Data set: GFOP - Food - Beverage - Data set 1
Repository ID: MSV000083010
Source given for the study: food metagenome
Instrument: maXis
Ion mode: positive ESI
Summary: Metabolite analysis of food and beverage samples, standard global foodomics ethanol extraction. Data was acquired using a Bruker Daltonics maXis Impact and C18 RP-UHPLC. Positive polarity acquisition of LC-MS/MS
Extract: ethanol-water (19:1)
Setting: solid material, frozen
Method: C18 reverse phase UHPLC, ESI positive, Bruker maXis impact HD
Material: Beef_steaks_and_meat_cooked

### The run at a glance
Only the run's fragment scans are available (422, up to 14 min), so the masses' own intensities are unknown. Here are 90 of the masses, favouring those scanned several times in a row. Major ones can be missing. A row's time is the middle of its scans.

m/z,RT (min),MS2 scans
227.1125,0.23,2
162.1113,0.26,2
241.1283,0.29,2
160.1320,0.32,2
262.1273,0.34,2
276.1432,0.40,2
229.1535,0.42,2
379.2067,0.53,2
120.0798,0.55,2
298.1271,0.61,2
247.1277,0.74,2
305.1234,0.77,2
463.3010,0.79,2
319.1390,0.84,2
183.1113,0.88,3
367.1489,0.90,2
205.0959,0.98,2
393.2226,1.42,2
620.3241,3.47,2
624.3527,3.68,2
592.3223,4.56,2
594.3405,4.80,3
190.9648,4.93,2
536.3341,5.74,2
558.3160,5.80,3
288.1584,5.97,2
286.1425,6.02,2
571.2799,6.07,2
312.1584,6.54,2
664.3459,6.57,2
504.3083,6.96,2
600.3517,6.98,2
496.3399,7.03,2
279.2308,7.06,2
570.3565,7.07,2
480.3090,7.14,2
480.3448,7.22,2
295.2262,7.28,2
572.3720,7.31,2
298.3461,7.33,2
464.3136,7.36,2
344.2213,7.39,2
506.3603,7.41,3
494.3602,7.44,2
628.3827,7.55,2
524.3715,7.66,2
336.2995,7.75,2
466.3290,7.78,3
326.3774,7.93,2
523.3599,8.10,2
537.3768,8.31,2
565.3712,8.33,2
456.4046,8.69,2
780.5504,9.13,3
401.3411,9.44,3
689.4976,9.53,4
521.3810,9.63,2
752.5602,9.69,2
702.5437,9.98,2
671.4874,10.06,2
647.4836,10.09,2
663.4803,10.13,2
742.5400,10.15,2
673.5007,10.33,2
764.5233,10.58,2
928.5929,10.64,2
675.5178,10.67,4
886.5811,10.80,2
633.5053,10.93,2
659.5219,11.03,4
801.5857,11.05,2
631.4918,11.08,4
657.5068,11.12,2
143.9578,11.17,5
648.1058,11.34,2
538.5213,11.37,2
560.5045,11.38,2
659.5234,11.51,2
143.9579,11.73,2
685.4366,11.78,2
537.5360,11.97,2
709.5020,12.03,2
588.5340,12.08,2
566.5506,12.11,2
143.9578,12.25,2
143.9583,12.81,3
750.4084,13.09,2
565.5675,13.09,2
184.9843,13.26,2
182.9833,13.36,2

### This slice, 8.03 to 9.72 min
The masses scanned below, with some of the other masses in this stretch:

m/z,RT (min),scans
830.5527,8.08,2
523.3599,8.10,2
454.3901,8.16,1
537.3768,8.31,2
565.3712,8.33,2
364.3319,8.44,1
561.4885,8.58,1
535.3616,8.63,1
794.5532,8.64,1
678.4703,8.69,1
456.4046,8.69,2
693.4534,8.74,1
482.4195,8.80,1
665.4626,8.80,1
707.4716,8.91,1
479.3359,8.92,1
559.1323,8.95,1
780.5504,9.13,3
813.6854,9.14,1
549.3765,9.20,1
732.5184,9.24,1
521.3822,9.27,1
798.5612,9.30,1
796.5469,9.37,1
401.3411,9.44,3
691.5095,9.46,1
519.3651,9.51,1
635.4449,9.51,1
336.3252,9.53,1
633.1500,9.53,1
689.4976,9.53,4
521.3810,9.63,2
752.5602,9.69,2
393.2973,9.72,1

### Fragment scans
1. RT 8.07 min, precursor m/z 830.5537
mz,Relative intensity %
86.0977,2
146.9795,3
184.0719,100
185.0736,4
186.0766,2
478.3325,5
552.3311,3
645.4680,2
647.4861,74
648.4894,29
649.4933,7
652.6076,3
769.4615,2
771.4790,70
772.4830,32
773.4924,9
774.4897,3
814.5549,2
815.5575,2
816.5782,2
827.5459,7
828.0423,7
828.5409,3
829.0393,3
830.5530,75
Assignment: Ion formula probably C42H82NNaO11P+.
Peak assignments: m/z 478.3325 C24H48NO8+; m/z 771.4790 C39H73NaO11P+ loss of C3H9N; m/z 773.4924 C39H75NaO11P+ loss of C3H7N; m/z 830.5530 precursor

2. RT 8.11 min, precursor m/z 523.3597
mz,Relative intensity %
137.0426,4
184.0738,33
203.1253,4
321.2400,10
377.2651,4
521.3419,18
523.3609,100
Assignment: Formula candidates: C30H51O7+, score 0.30.

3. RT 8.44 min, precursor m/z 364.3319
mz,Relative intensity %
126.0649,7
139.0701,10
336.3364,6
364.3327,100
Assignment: Ion formula probably C22H42N3O+. A better scan would help confirm this.
Peak assignments: m/z 126.0649 C5H8N3O+; m/z 336.3364 C21H42N3+ loss of CO; m/z 364.3327 precursor

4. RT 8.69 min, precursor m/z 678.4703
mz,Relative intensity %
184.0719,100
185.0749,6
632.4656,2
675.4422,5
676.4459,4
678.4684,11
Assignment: Likely the lipid PC 27:1;O (C35H68NO9P, [M+H]+).

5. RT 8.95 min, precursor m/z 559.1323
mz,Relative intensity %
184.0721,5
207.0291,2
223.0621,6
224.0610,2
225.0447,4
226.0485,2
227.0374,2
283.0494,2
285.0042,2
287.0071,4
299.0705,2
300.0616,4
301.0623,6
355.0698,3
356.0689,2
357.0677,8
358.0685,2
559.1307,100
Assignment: Likely siloxane background ion. A better scan would help confirm this.

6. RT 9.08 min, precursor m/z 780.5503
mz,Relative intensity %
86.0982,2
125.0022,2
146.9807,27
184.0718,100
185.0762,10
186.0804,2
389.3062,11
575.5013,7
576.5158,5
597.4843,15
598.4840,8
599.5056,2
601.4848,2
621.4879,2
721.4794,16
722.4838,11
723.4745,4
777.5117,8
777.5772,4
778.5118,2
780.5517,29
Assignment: Ion formula probably C42H80NNaO8P+. Likely class: Glycerophospholipids.
Peak assignments: m/z 146.9807 C2H5NaO4P+; m/z 721.4794 C39H71NaO8P+ loss of C3H9N; m/z 780.5517 precursor

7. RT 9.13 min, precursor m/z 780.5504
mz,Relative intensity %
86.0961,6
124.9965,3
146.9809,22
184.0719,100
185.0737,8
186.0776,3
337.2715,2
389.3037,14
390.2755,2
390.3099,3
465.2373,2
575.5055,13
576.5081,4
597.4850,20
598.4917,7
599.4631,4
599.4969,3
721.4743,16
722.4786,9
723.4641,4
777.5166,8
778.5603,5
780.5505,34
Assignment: Ion formula probably C42H80NNaO8P+. Likely class: Glycerophospholipids.
Peak assignments: m/z 86.0961 C5H12N+; m/z 146.9809 C2H5NaO4P+; m/z 721.4743 C39H71NaO8P+ loss of C3H9N; m/z 780.5505 precursor

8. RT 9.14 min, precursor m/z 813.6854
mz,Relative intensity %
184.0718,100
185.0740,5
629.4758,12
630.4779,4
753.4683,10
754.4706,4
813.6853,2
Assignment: Fragments are those of a sphingomyelin. Mass fits SM 42:2;O2, C47H93N2O6P, as [M+H]+.

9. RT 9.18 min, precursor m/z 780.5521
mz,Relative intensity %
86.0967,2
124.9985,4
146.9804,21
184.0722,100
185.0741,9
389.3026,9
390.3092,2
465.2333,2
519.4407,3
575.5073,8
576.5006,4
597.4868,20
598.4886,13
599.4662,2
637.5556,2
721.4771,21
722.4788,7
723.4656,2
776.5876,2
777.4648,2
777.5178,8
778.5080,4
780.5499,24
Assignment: Ion formula probably C42H80NNaO8P+. Likely class: Glycerophospholipids.
Peak assignments: m/z 146.9804 C2H5NaO4P+; m/z 721.4771 C39H71NaO8P+ loss of C3H9N; m/z 780.5499 precursor

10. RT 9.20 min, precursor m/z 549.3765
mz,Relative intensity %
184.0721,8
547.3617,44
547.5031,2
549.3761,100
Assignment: Composition C30H54NaO7+; not identified further. A better scan would help confirm this.

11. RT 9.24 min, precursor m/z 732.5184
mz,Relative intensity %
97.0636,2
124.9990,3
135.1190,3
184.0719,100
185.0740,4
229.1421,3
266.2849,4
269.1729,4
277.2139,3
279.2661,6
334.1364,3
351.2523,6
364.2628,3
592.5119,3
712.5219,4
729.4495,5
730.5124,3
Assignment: Ion formula probably C39H75NO9P+.
Peak assignments: m/z 269.1729 C15H25O4+; m/z 279.2661 C19H35O+; m/z 351.2523 C21H35O4+

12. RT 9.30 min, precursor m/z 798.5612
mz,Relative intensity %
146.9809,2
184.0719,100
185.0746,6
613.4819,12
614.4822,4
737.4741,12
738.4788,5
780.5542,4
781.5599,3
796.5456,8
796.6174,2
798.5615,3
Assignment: Likely the lipid PC 36:4;O (C44H80NO9P, [M+H]+).
Peak assignments: m/z 780.5542 C44H79NO8P+ loss of H2O; m/z 798.5615 precursor

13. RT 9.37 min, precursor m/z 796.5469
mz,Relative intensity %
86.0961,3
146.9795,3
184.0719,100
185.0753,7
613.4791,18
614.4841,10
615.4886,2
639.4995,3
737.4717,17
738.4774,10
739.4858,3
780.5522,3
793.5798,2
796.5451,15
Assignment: Ion formula probably C42H80NNaO9P+. Likely class: Glycerophospholipids.
Peak assignments: m/z 737.4717 C39H71NaO9P+ loss of C3H9N; m/z 796.5451 precursor

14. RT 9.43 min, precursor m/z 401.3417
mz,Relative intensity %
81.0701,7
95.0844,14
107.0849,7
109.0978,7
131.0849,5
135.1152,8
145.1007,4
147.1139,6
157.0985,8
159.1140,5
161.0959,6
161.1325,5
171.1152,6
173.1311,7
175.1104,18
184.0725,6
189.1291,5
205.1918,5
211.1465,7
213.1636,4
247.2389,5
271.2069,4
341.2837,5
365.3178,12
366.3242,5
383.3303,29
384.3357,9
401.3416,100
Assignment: [M+H]+ of C27H44O2; probably 7-Oxocholesterol, CC(C)CCCC(C)C1CCC2C3C(=O)C=C4CC(O)CCC4(C)C3CCC12C or a near isomer. Likely class: Steroids and steroid derivatives.
Candidates for C27H44O2 [M+H]+, with the chance of each: 7-Oxocholesterol, CC(C)CCCC(C)C1CCC2C3C(=O)C=C4CC(O)CCC4(C)C3CCC12C 44%; CC(C)CCCC(C)C1CCC2C3CCC45OC4C(=O)CCC5(C)C3CCC12C 12%; CC(C)CCCC(C)C1CCC2C3CC=C4CC(O)CC(=O)C4(C)C3CCC12C 5%; CC(C)CCCC(C)C1CCC2C3C(=O)C=C4CCCC(O)C4(C)C3CCC12C 5%; alfacalcidol, C=C1C(=CC=C2CCCC3(C)C2CCC3C(C)CCCC(C)C)CC(O)CC1O 4%; something else 30%
Peak assignments: m/z 81.0701 C6H9+; m/z 95.0844 C7H11+; m/z 107.0849 C8H11+; m/z 131.0849 C10H11+; m/z 135.1152 C10H15+; m/z 145.1007 C11H13+; m/z 157.0985 C12H13+; m/z 161.0959 C11H13O+; m/z 161.1325 C12H17+; m/z 171.1152 C13H15+; m/z 173.1311 C13H17+; m/z 175.1104 C12H15O+; m/z 205.1918 C15H25+; m/z 211.1465 C16H19+; m/z 213.1636 C16H21+; m/z 247.2389 C18H31+; m/z 341.2837 C24H37O+ loss of C3H8O; m/z 365.3178 C27H41+ loss of 2 H2O; m/z 383.3303 C27H43O+ loss of H2O; m/z 401.3416 precursor

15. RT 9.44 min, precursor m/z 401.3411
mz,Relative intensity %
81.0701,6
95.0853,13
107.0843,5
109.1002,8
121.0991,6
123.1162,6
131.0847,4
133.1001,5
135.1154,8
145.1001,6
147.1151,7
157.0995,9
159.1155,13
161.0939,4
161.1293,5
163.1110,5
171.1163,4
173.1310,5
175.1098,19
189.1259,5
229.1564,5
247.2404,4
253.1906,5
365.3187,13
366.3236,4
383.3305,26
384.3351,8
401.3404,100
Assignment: Ion C27H45O2+, likely [M+H]+ of C27H44O2; structure open.
Peak assignments: m/z 81.0701 C6H9+; m/z 95.0853 C7H11+; m/z 107.0843 C8H11+; m/z 109.1002 C8H13+; m/z 121.0991 C9H13+; m/z 123.1162 C9H15+; m/z 131.0847 C10H11+; m/z 133.1001 C10H13+; m/z 135.1154 C10H15+; m/z 145.1001 C11H13+; m/z 147.1151 C11H15+; m/z 157.0995 C12H13+; m/z 159.1155 C12H15+; m/z 161.0939 C11H13O+; m/z 163.1110 C11H15O+; m/z 171.1163 C13H15+; m/z 173.1310 C13H17+; m/z 175.1098 C12H15O+; m/z 189.1259 C13H17O+; m/z 229.1564 C16H21O+; m/z 247.2404 C18H31+; m/z 365.3187 C27H41+ loss of 2 H2O; m/z 383.3305 C27H43O+ loss of H2O; m/z 401.3404 precursor

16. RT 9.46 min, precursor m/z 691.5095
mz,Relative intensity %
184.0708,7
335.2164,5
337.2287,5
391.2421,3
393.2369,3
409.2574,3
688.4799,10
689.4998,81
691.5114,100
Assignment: Composition C39H72NaO8+; not identified further. A better scan would help confirm this.

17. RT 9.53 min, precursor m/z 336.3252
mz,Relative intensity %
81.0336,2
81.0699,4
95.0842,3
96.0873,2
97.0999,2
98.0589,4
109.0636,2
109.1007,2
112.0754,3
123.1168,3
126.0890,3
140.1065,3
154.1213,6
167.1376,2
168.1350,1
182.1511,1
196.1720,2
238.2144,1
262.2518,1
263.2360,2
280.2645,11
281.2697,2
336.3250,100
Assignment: Likely the lipid FA 18:2 amide of isobutylamine (C22H41NO, [M+H]+).
Peak assignments: m/z 81.0336 C5H5O+; m/z 81.0699 C6H9+; m/z 95.0842 C7H11+; m/z 97.0999 C7H13+; m/z 98.0589 C5H8NO+; m/z 109.0636 C7H9O+; m/z 109.1007 C8H13+; m/z 112.0754 C6H10NO+; m/z 123.1168 C9H15+; m/z 126.0890 C7H12NO+; m/z 140.1065 C8H14NO+; m/z 154.1213 C9H16NO+; m/z 182.1511 C11H20NO+; m/z 238.2144 C15H28NO+ loss of C7H14; m/z 262.2518 C18H32N+ loss of C4H10O; m/z 263.2360 C18H31O+ loss of C4H11N; m/z 280.2645 C18H34NO+ loss of C4H8; m/z 336.3250 precursor

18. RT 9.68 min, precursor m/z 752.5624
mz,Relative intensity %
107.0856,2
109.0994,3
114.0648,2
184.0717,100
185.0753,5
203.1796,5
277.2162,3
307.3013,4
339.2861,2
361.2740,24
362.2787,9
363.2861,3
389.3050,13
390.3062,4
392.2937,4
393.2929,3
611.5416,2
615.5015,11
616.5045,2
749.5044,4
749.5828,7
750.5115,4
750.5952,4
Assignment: Tentatively the lipid PE O-38:5 (C43H78NO7P, [M+H]+).
Peak assignments: m/z 203.1796 C15H23+

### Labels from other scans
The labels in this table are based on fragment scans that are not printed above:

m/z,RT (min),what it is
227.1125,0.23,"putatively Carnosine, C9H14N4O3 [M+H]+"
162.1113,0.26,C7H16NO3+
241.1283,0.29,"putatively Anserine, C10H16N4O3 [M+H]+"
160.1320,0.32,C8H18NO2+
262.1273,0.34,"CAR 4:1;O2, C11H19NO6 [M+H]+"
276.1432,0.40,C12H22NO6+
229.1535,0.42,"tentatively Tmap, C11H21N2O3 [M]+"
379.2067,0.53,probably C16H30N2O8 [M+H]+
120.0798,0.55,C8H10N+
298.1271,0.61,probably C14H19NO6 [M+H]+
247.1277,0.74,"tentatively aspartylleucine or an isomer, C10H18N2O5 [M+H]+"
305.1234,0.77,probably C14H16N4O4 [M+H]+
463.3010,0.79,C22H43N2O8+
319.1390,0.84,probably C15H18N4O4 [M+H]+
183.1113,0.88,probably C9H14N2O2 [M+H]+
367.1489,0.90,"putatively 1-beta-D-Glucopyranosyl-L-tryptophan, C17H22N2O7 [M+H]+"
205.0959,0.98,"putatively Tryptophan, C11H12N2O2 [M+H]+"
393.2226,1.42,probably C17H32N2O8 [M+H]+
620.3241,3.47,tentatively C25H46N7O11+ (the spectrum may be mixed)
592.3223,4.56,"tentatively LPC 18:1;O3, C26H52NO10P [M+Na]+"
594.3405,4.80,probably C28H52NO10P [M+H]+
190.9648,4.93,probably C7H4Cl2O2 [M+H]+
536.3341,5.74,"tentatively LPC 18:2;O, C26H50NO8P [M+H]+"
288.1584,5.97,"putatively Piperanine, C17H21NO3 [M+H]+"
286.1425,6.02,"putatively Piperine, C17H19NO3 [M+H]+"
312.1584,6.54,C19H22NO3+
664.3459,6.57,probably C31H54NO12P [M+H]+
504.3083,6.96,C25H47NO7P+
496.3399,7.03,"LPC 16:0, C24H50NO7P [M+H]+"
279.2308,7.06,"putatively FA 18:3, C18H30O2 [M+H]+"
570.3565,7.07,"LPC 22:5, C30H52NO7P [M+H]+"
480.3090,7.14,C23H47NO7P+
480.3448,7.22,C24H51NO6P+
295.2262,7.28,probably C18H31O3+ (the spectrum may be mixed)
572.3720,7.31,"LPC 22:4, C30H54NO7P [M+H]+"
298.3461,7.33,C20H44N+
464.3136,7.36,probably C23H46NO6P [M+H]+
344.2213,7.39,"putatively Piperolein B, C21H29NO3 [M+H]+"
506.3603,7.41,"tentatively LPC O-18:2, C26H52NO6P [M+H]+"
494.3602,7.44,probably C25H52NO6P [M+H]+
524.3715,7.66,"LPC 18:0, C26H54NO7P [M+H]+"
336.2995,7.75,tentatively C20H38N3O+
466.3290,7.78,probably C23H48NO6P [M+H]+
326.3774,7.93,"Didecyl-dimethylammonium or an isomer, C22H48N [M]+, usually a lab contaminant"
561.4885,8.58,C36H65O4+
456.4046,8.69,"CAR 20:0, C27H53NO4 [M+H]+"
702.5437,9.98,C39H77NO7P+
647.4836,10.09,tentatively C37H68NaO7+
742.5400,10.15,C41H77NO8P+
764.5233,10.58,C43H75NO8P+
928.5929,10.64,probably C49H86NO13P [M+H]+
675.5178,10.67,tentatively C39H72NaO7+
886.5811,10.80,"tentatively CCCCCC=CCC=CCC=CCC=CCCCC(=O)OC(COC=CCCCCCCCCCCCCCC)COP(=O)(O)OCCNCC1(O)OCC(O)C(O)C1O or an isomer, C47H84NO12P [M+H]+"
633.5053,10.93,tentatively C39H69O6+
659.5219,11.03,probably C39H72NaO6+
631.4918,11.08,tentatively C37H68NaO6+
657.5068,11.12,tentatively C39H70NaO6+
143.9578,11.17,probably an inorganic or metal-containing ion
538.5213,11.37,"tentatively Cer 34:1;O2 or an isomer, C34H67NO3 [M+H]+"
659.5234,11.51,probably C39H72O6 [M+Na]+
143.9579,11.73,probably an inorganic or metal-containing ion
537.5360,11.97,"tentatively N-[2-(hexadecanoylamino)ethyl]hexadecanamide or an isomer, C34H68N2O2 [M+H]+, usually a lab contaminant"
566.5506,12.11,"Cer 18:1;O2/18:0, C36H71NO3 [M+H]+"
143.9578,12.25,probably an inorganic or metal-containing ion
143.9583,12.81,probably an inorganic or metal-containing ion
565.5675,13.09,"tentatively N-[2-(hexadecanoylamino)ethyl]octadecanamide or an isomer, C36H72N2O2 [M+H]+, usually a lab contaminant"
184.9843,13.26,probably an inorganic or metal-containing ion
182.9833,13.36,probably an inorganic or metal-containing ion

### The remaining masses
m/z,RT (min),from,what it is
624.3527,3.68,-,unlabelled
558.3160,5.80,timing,probably [M+Na]+ of the molecule that gives 536.3341 (tentatively LPC 18:2;O)
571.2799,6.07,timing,probably [2M+H]+ of the molecule that gives 286.1425 (putatively Piperine)
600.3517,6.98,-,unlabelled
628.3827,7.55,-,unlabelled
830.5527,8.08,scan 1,tentatively C42H82NNaO11P+
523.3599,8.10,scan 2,unlabelled
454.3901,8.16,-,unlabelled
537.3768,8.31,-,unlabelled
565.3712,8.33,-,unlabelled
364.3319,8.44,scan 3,tentatively C22H42N3O+
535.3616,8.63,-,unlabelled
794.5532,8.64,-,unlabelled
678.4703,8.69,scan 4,"likely PC 27:1;O, C35H68NO9P [M+H]+"
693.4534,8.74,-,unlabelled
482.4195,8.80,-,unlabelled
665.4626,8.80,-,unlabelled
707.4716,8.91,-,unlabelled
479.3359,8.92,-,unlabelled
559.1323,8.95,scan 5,probably a siloxane background ion
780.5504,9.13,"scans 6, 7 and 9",tentatively C42H80NNaO8P+
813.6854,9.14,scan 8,"SM 42:2;O2, C47H93N2O6P [M+H]+"
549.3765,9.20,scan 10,probably C30H54NaO7+
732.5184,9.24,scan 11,tentatively C39H75NO9P+
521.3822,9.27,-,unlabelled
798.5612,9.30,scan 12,"likely PC 36:4;O, C44H80NO9P [M+H]+"
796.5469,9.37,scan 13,tentatively C42H80NNaO9P+
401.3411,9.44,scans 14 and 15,"likely 7-Oxocholesterol or an isomer, C27H44O2 [M+H]+"
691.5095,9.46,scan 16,probably C39H72NaO8+
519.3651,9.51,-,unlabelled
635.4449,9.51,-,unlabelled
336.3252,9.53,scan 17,"likely FA 18:2 amide of isobutylamine, C22H41NO [M+H]+"
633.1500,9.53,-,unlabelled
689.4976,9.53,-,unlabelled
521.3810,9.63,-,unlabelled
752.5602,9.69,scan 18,"tentatively PE O-38:5, C43H78NO7P [M+H]+"
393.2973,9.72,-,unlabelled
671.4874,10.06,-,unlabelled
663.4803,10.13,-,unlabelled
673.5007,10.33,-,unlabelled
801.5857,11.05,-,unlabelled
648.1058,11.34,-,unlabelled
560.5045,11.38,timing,probably [M+Na]+ of the molecule that gives 538.5213 (tentatively Cer 34:1;O2 or an isomer)
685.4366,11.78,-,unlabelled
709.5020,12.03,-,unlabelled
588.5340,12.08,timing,probably [M+Na]+ of the molecule that gives 566.5506 (Cer 18:1;O2/18:0)
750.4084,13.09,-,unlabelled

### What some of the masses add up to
- At 5.74 min, 2 masses probably come from one molecule, tentatively LPC 18:2;O (C26H50NO8P): 536.3341 [M+H]+ and 558.3160 [M+Na]+.
- At 6.02 min, 2 masses probably come from one molecule, putatively Piperine (C17H19NO3): 286.1425 [M+H]+ and 571.2799 [2M+H]+.
- At 11.37 min, 2 masses probably come from one molecule, tentatively Cer 34:1;O2 or an isomer (C34H67NO3): 538.5213 [M+H]+ and 560.5045 [M+Na]+.
- At 12.11 min, 2 masses probably come from one molecule, Cer 18:1;O2/18:0 (C36H71NO3): 566.5506 [M+H]+ and 588.5340 [M+Na]+.